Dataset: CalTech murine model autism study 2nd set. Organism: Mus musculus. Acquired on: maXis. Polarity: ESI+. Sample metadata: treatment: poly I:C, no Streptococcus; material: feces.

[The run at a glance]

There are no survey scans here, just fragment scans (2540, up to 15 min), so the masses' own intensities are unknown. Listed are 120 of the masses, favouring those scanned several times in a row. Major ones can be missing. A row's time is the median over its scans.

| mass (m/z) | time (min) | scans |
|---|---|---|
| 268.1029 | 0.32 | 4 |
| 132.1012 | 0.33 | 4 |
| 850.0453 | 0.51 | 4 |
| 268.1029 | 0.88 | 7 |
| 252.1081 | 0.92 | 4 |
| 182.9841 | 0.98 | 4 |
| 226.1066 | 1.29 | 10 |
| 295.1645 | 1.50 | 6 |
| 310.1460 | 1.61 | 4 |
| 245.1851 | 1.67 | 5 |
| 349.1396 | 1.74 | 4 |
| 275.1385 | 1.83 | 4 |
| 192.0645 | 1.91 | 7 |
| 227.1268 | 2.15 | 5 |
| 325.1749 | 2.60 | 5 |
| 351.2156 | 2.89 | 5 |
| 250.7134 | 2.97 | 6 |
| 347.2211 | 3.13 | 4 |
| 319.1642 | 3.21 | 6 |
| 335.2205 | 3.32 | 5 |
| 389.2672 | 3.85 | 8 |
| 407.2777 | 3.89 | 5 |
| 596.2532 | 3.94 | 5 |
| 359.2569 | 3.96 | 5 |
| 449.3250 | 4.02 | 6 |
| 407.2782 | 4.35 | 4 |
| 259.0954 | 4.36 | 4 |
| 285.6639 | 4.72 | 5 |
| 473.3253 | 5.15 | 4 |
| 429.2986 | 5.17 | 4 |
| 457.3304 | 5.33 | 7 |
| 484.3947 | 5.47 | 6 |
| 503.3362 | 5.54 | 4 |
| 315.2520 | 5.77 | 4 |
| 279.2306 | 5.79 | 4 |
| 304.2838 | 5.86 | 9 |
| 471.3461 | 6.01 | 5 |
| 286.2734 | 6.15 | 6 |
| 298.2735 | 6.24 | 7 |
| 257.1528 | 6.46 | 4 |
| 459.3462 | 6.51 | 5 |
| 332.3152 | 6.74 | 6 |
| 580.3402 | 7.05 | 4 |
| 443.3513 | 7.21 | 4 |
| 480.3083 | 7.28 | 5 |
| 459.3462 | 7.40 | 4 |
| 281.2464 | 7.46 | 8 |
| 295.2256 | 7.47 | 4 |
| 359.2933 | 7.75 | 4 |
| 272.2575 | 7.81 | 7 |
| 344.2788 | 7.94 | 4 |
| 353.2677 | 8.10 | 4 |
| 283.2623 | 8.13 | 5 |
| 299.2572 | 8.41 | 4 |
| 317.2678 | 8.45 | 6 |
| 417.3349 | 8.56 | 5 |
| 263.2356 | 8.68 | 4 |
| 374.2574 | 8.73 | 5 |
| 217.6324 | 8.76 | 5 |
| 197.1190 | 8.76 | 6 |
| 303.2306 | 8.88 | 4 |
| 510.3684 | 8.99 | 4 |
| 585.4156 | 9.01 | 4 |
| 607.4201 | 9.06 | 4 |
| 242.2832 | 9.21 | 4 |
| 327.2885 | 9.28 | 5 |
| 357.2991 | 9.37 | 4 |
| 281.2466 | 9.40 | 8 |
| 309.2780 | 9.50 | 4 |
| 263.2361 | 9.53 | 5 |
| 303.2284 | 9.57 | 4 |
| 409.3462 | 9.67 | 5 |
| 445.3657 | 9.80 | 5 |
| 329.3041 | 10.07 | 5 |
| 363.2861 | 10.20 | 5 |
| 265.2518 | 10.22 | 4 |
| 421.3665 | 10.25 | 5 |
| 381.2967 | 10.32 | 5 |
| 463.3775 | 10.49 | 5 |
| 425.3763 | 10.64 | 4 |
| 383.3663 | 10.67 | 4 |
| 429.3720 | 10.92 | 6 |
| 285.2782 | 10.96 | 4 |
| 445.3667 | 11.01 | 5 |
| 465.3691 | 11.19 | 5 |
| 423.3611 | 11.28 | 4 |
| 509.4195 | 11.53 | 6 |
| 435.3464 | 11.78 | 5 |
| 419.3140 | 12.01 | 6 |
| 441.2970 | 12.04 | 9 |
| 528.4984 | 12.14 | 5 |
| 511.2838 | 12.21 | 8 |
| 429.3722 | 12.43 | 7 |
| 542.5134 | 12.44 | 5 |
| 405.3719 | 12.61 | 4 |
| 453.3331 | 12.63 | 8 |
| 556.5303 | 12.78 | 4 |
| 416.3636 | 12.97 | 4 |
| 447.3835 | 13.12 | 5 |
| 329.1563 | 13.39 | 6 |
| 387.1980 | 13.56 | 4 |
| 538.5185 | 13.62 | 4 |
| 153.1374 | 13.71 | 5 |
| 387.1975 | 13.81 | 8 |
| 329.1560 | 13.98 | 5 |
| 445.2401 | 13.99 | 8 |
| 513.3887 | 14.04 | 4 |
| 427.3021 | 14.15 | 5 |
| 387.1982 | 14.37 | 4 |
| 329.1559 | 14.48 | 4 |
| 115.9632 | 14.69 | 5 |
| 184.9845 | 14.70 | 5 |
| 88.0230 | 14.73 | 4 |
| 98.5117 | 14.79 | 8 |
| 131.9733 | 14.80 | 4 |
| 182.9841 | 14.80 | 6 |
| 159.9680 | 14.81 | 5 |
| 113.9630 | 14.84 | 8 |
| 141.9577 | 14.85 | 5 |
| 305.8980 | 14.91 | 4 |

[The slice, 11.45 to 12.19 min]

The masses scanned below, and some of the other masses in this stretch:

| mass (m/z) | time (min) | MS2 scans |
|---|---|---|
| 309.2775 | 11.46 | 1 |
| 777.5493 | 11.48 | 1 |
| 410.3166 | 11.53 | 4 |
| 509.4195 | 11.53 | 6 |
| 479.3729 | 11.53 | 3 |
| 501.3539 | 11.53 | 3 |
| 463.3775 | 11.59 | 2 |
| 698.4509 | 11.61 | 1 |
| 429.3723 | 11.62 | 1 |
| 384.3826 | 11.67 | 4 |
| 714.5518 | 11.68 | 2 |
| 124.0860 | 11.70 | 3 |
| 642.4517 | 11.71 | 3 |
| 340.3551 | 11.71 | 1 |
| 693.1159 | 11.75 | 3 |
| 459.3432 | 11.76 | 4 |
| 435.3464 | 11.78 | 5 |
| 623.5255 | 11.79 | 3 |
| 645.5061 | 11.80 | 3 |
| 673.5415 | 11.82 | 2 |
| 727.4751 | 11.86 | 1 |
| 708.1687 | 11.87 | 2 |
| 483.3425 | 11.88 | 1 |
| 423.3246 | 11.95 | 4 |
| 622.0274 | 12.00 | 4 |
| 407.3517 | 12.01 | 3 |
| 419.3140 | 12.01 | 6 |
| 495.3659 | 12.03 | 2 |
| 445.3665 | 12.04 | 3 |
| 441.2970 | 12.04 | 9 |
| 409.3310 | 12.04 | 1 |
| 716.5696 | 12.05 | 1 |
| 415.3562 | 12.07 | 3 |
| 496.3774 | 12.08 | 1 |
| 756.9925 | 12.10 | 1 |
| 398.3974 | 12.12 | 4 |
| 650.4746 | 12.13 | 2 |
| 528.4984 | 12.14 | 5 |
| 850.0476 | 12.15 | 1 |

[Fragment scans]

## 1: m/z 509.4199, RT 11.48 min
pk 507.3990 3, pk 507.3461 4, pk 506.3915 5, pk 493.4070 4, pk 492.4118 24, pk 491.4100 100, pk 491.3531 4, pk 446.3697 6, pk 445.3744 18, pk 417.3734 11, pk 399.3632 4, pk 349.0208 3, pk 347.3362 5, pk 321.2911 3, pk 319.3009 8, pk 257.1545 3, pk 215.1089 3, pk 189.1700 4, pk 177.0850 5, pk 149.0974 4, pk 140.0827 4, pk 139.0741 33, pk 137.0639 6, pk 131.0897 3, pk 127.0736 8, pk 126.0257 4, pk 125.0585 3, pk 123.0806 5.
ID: Ion formula probably C31H57O5+. A better scan would help confirm this.

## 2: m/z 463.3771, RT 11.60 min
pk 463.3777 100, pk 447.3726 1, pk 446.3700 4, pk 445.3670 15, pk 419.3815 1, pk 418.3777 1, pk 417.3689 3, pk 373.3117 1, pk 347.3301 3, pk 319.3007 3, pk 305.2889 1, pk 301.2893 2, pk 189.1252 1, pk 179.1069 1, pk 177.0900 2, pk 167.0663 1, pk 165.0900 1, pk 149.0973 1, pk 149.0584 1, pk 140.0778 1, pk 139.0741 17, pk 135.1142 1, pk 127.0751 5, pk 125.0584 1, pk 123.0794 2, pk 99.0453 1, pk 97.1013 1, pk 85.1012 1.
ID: Ion formula C29H51O4+; adduct and structure open. Confidence 0.99.
Peak formulas, by exact mass: 463.3777 C29H51O4+ precursor | 445.3670 C29H49O3+ (H2O lost) | 417.3689 C28H49O2+ (CH2O2 lost) | 347.3301 C24H43O+ | 177.0900 C11H13O2+ | 165.0900 C10H13O2+ | 149.0584 C9H9O2+ | 139.0741 C8H11O2+ | 127.0751 C7H11O2+ | 125.0584 C7H9O2+ | 123.0794 C8H11O+ | 97.1013 C7H13+ | 85.1012 C6H13+

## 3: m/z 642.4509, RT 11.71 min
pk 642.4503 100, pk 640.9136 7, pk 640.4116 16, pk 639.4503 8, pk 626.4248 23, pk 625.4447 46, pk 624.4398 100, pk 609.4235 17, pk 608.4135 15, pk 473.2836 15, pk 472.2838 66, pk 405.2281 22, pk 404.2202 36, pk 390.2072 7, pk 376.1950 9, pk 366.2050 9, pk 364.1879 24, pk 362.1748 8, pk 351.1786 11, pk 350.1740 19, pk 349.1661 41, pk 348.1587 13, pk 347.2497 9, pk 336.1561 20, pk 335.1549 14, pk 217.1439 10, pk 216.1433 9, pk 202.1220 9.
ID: Losses from the precursor: H2O to 624.4398. Ranked ion formulas (unconfirmed): C34H64N3O6S+ 0.14.

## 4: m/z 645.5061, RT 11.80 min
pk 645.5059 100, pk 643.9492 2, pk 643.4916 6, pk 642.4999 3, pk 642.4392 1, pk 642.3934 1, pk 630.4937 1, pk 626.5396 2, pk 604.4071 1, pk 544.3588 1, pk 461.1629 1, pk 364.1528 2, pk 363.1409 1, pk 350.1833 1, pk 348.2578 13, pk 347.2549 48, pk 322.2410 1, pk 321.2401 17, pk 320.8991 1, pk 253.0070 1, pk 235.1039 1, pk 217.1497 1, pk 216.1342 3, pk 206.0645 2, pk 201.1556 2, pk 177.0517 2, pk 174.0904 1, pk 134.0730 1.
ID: Ion formula probably C38H70NaO6+. Confidence 0.76.
Structure candidates for C38H70O6 [M+Na]+, most likely first: CCCCCCCCC1OC1CCCCCCCC(=O)OCCOC(=O)CCCCCCCC1OC1CCCCCCCC: 0.16 | CCCCCCC(O)CC=CCCCCCCCC(=O)OCCOC(=O)CCCCCCCC=CCC(O)CCCCCC: 0.14 | not listed: 0.70
Peak formulas, by exact mass: 645.5059 C38H70NaO6+ precursor | 321.2401 C20H33O3+

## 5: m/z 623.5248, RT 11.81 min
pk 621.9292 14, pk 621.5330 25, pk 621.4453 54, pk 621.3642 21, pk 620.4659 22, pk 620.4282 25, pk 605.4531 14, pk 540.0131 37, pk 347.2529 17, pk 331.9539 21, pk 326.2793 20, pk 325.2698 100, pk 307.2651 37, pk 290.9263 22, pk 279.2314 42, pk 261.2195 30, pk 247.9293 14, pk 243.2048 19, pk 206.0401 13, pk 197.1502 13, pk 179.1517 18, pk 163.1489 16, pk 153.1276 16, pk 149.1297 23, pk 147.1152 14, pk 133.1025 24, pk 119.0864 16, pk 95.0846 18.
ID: Ion formula probably C38H71O6+. A better scan would help confirm this.

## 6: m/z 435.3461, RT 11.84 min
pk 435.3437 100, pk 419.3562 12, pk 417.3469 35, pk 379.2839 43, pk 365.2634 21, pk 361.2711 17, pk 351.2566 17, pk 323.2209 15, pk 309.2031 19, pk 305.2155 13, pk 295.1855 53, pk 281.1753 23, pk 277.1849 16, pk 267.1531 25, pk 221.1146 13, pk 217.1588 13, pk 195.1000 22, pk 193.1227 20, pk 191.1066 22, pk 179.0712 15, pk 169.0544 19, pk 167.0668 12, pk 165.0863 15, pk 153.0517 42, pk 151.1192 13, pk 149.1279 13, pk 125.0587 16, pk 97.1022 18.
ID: Ion formula C27H47O4+; adduct and structure open. A better scan would help confirm this.

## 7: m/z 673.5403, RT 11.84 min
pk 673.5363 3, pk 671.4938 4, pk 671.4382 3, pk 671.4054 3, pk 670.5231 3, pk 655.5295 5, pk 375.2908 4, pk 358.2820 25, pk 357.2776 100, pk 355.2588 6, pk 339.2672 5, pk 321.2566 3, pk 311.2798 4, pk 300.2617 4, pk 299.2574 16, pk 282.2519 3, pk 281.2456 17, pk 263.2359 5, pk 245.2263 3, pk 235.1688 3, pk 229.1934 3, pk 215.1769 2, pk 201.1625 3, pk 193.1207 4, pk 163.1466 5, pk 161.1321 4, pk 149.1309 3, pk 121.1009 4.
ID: Likely CCCCCCCCC=CCCCCCCCC(=O)OC1CCC2(C)C(C1)CC(O)C1C2CC(O)C2(C)C(C(C)CCC(=O)O)CCC12 or a close isomer (C42H72O6, [M+H]+). Confidence 0.77. Likely class: Steroids and steroid derivatives.
Peak formulas, by exact mass: 673.5363 C42H73O6+ precursor | 357.2776 C24H37O2+ | 339.2672 C24H35O+ | 299.2574 C18H35O3+ | 281.2456 C18H33O2+ | 263.2359 C18H31O+ | 163.1466 C12H19+ | 161.1321 C12H17+ | 121.1009 C9H13+

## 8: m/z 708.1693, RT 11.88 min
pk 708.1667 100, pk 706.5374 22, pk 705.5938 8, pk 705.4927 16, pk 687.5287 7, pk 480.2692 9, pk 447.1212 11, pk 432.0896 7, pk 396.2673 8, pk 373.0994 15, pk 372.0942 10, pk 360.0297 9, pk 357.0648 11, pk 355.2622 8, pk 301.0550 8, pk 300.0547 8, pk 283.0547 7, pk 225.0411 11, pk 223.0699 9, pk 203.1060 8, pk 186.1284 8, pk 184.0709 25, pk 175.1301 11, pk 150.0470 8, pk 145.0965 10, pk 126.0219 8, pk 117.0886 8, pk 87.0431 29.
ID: Fragments with one fitting formula: 145.0965 C6H13N2O2+, 87.0431 C4H7O2+.

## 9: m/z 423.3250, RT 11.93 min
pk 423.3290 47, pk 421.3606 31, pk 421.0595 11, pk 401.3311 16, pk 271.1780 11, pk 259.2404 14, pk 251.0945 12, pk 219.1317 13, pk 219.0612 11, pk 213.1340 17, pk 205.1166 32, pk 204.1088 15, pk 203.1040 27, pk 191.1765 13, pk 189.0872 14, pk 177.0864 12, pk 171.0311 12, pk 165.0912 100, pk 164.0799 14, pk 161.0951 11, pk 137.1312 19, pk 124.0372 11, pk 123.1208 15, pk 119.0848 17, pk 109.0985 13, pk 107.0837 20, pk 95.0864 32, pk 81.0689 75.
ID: Ion formula C29H43O2+; adduct and structure open. Some main peaks are unassigned, so the spectrum may be mixed.

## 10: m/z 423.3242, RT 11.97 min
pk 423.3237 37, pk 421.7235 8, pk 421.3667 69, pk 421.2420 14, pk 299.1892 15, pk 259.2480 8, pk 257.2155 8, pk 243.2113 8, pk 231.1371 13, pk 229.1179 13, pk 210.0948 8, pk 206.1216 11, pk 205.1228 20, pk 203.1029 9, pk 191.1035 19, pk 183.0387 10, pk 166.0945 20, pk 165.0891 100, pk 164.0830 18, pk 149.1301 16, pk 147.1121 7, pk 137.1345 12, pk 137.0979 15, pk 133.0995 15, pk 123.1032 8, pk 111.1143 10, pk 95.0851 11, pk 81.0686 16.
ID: Ion formula probably C29H43O2+. A better scan would help confirm this. Some main peaks are unassigned, so the spectrum may be mixed.

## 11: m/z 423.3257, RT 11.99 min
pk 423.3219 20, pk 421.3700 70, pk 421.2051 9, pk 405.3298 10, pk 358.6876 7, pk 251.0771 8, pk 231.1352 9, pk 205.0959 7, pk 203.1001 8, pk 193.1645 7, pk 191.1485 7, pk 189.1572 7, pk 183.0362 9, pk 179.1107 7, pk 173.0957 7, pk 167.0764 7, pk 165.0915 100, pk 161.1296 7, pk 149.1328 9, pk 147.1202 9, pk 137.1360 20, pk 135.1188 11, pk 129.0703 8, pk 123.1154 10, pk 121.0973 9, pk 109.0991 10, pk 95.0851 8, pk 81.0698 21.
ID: Ion formula probably C29H43O2+.

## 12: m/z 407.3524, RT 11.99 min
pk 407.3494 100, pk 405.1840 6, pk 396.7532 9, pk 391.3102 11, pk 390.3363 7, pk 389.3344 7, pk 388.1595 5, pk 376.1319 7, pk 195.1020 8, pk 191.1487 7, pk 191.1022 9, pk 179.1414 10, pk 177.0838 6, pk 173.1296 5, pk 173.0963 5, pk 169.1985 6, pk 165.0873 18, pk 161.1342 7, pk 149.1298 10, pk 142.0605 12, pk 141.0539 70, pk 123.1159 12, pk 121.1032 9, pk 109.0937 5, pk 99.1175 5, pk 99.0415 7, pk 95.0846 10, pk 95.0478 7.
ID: Fragments with one fitting formula: 142.0605 C5H8N3O2+, 141.0539 C7H9O3+, 123.1159 C9H15+, 95.0846 C7H11+.

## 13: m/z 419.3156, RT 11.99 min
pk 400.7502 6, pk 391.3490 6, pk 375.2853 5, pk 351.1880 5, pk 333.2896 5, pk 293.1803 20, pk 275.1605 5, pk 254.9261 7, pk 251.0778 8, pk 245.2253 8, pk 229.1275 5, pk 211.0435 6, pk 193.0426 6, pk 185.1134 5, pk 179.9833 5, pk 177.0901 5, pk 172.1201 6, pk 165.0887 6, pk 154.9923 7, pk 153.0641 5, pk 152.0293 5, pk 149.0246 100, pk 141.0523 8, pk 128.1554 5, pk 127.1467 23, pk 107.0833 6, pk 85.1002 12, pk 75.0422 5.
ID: Ion formula probably C26H43O4+.

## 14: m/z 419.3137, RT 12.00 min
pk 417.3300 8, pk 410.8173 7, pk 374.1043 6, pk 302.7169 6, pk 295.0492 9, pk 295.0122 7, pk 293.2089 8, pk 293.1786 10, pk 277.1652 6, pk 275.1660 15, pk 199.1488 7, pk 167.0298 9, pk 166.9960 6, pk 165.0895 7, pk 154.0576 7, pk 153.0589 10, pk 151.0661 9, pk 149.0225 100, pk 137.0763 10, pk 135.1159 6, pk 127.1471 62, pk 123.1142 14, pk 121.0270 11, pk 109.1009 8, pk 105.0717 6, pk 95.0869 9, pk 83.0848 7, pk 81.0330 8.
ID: Ion C26H43O4+, likely [M+H]+ of C26H42O4; structure open. Confidence 0.72. Likely class: Benzene and substituted derivatives.
Peak formulas, by exact mass: 293.2089 C18H29O3+ | 165.0895 C10H13O2+ | 149.0225 C8H5O3+ | 135.1159 C10H15+ | 127.1471 C9H19+ | 121.0270 C7H5O2+ | 109.1009 C8H13+ | 83.0848 C6H11+ | 81.0330 C5H5O+

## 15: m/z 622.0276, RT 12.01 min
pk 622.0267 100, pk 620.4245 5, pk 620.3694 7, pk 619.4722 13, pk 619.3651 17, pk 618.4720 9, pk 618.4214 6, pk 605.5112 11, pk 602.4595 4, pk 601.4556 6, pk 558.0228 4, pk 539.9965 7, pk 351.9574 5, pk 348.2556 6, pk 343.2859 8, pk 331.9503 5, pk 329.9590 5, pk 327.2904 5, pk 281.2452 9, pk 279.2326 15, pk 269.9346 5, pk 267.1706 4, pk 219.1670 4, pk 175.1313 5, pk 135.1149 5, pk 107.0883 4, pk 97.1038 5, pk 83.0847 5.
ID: Fragments with one fitting formula: 83.0847 C6H11+.

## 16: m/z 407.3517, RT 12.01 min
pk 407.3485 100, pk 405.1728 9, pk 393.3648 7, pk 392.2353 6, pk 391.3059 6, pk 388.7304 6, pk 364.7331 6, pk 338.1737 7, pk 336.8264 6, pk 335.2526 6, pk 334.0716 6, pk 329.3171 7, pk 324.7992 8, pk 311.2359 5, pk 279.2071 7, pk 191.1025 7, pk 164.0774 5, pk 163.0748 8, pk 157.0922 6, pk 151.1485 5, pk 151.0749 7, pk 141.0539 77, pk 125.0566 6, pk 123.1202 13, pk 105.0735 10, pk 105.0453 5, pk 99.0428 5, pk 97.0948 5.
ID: Fragments with one fitting formula: 151.0749 C9H11O2+, 141.0539 C7H9O3+.

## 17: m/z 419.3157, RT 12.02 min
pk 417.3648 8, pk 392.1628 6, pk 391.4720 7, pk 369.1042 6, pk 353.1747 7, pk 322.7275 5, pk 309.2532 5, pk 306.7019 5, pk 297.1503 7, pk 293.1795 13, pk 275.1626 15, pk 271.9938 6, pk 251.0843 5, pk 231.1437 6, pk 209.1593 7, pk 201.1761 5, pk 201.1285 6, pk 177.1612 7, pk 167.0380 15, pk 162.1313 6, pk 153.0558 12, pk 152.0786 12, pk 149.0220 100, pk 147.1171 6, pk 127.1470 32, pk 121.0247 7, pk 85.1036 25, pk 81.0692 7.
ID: Ion formula probably C26H43O4+. Confidence 0.83. Likely class: Benzene and substituted derivatives.
Peak formulas, by exact mass: 275.1626 C17H23O3+ | 149.0220 C8H5O3+ | 127.1470 C9H19+ | 81.0692 C6H9+

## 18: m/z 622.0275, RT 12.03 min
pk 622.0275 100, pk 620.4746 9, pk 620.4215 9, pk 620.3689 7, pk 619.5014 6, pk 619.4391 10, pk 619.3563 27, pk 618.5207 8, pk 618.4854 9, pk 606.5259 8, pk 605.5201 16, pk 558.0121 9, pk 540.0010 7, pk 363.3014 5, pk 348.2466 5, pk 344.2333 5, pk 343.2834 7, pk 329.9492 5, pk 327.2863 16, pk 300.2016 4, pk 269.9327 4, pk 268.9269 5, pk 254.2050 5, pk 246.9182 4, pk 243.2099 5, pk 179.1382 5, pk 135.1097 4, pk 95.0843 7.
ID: Losses from the precursor: CH2O2 + H2O to 558.0121.

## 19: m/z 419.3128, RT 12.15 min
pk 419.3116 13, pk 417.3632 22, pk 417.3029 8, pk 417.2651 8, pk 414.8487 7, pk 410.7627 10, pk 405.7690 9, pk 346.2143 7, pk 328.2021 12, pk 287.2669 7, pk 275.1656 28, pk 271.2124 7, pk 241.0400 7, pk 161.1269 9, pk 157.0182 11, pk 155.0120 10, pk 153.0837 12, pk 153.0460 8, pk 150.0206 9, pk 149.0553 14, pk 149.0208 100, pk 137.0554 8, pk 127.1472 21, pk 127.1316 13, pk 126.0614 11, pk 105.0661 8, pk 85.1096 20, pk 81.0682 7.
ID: Ion formula C26H43O4+; adduct and structure open. A better scan would help confirm this. Some main peaks are unassigned, so the spectrum may be mixed.

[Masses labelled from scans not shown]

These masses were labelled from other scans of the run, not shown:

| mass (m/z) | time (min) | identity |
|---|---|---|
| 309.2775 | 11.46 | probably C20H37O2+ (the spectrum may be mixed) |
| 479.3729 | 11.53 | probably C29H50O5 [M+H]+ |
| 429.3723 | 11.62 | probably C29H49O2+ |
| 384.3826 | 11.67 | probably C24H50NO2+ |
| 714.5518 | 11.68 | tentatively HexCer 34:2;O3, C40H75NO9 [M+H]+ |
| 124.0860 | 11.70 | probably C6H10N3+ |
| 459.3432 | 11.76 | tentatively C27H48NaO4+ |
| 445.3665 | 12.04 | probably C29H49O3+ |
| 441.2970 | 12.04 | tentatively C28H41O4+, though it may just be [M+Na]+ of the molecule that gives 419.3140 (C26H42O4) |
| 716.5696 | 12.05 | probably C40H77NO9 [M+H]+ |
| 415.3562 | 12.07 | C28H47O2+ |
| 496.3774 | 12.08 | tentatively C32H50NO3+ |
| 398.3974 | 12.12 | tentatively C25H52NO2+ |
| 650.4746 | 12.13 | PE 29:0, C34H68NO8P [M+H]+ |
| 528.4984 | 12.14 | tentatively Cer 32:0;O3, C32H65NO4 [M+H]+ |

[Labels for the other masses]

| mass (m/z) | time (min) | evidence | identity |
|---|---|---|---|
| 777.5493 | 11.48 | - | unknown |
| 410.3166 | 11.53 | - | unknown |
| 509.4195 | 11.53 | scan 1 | tentatively C31H57O5+ |
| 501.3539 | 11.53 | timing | probably [M+Na]+ of the molecule that gives 479.3729 (C29H50O5) |
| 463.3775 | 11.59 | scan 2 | C29H51O4+ |
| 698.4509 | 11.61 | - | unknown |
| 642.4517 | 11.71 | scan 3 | unknown |
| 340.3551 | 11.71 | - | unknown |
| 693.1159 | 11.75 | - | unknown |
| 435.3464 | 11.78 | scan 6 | probably C27H47O4+ |
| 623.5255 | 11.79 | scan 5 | tentatively C38H71O6+ |
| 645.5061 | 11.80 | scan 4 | tentatively C38H70NaO6+ |
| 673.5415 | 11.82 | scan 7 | likely CCCCCCCCC=CCCCCCCCC(=O)OC1CCC2(C)C(C1)CC(O)C1C2CC(O)C2(C)C(C(C)CCC(=O)O)CCC12 or an isomer, C42H72O6 [M+H]+ |
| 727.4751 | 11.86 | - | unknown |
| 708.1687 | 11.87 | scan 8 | unknown |
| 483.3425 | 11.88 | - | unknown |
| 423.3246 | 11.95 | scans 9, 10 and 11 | probably C29H43O2+ (the spectrum may be mixed) |
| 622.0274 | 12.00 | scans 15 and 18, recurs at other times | unknown (perhaps background, or a peak's tail) |
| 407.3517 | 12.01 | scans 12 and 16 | unknown |
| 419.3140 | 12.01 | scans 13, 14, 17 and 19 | probably C26H42O4 [M+H]+ |
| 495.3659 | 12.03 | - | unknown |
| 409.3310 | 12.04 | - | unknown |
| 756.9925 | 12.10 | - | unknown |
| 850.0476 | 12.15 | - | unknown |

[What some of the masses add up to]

- At 11.53 min, 2 masses probably come from one molecule, C29H50O5: 479.3729 [M+H]+ and 501.3539 [M+Na]+.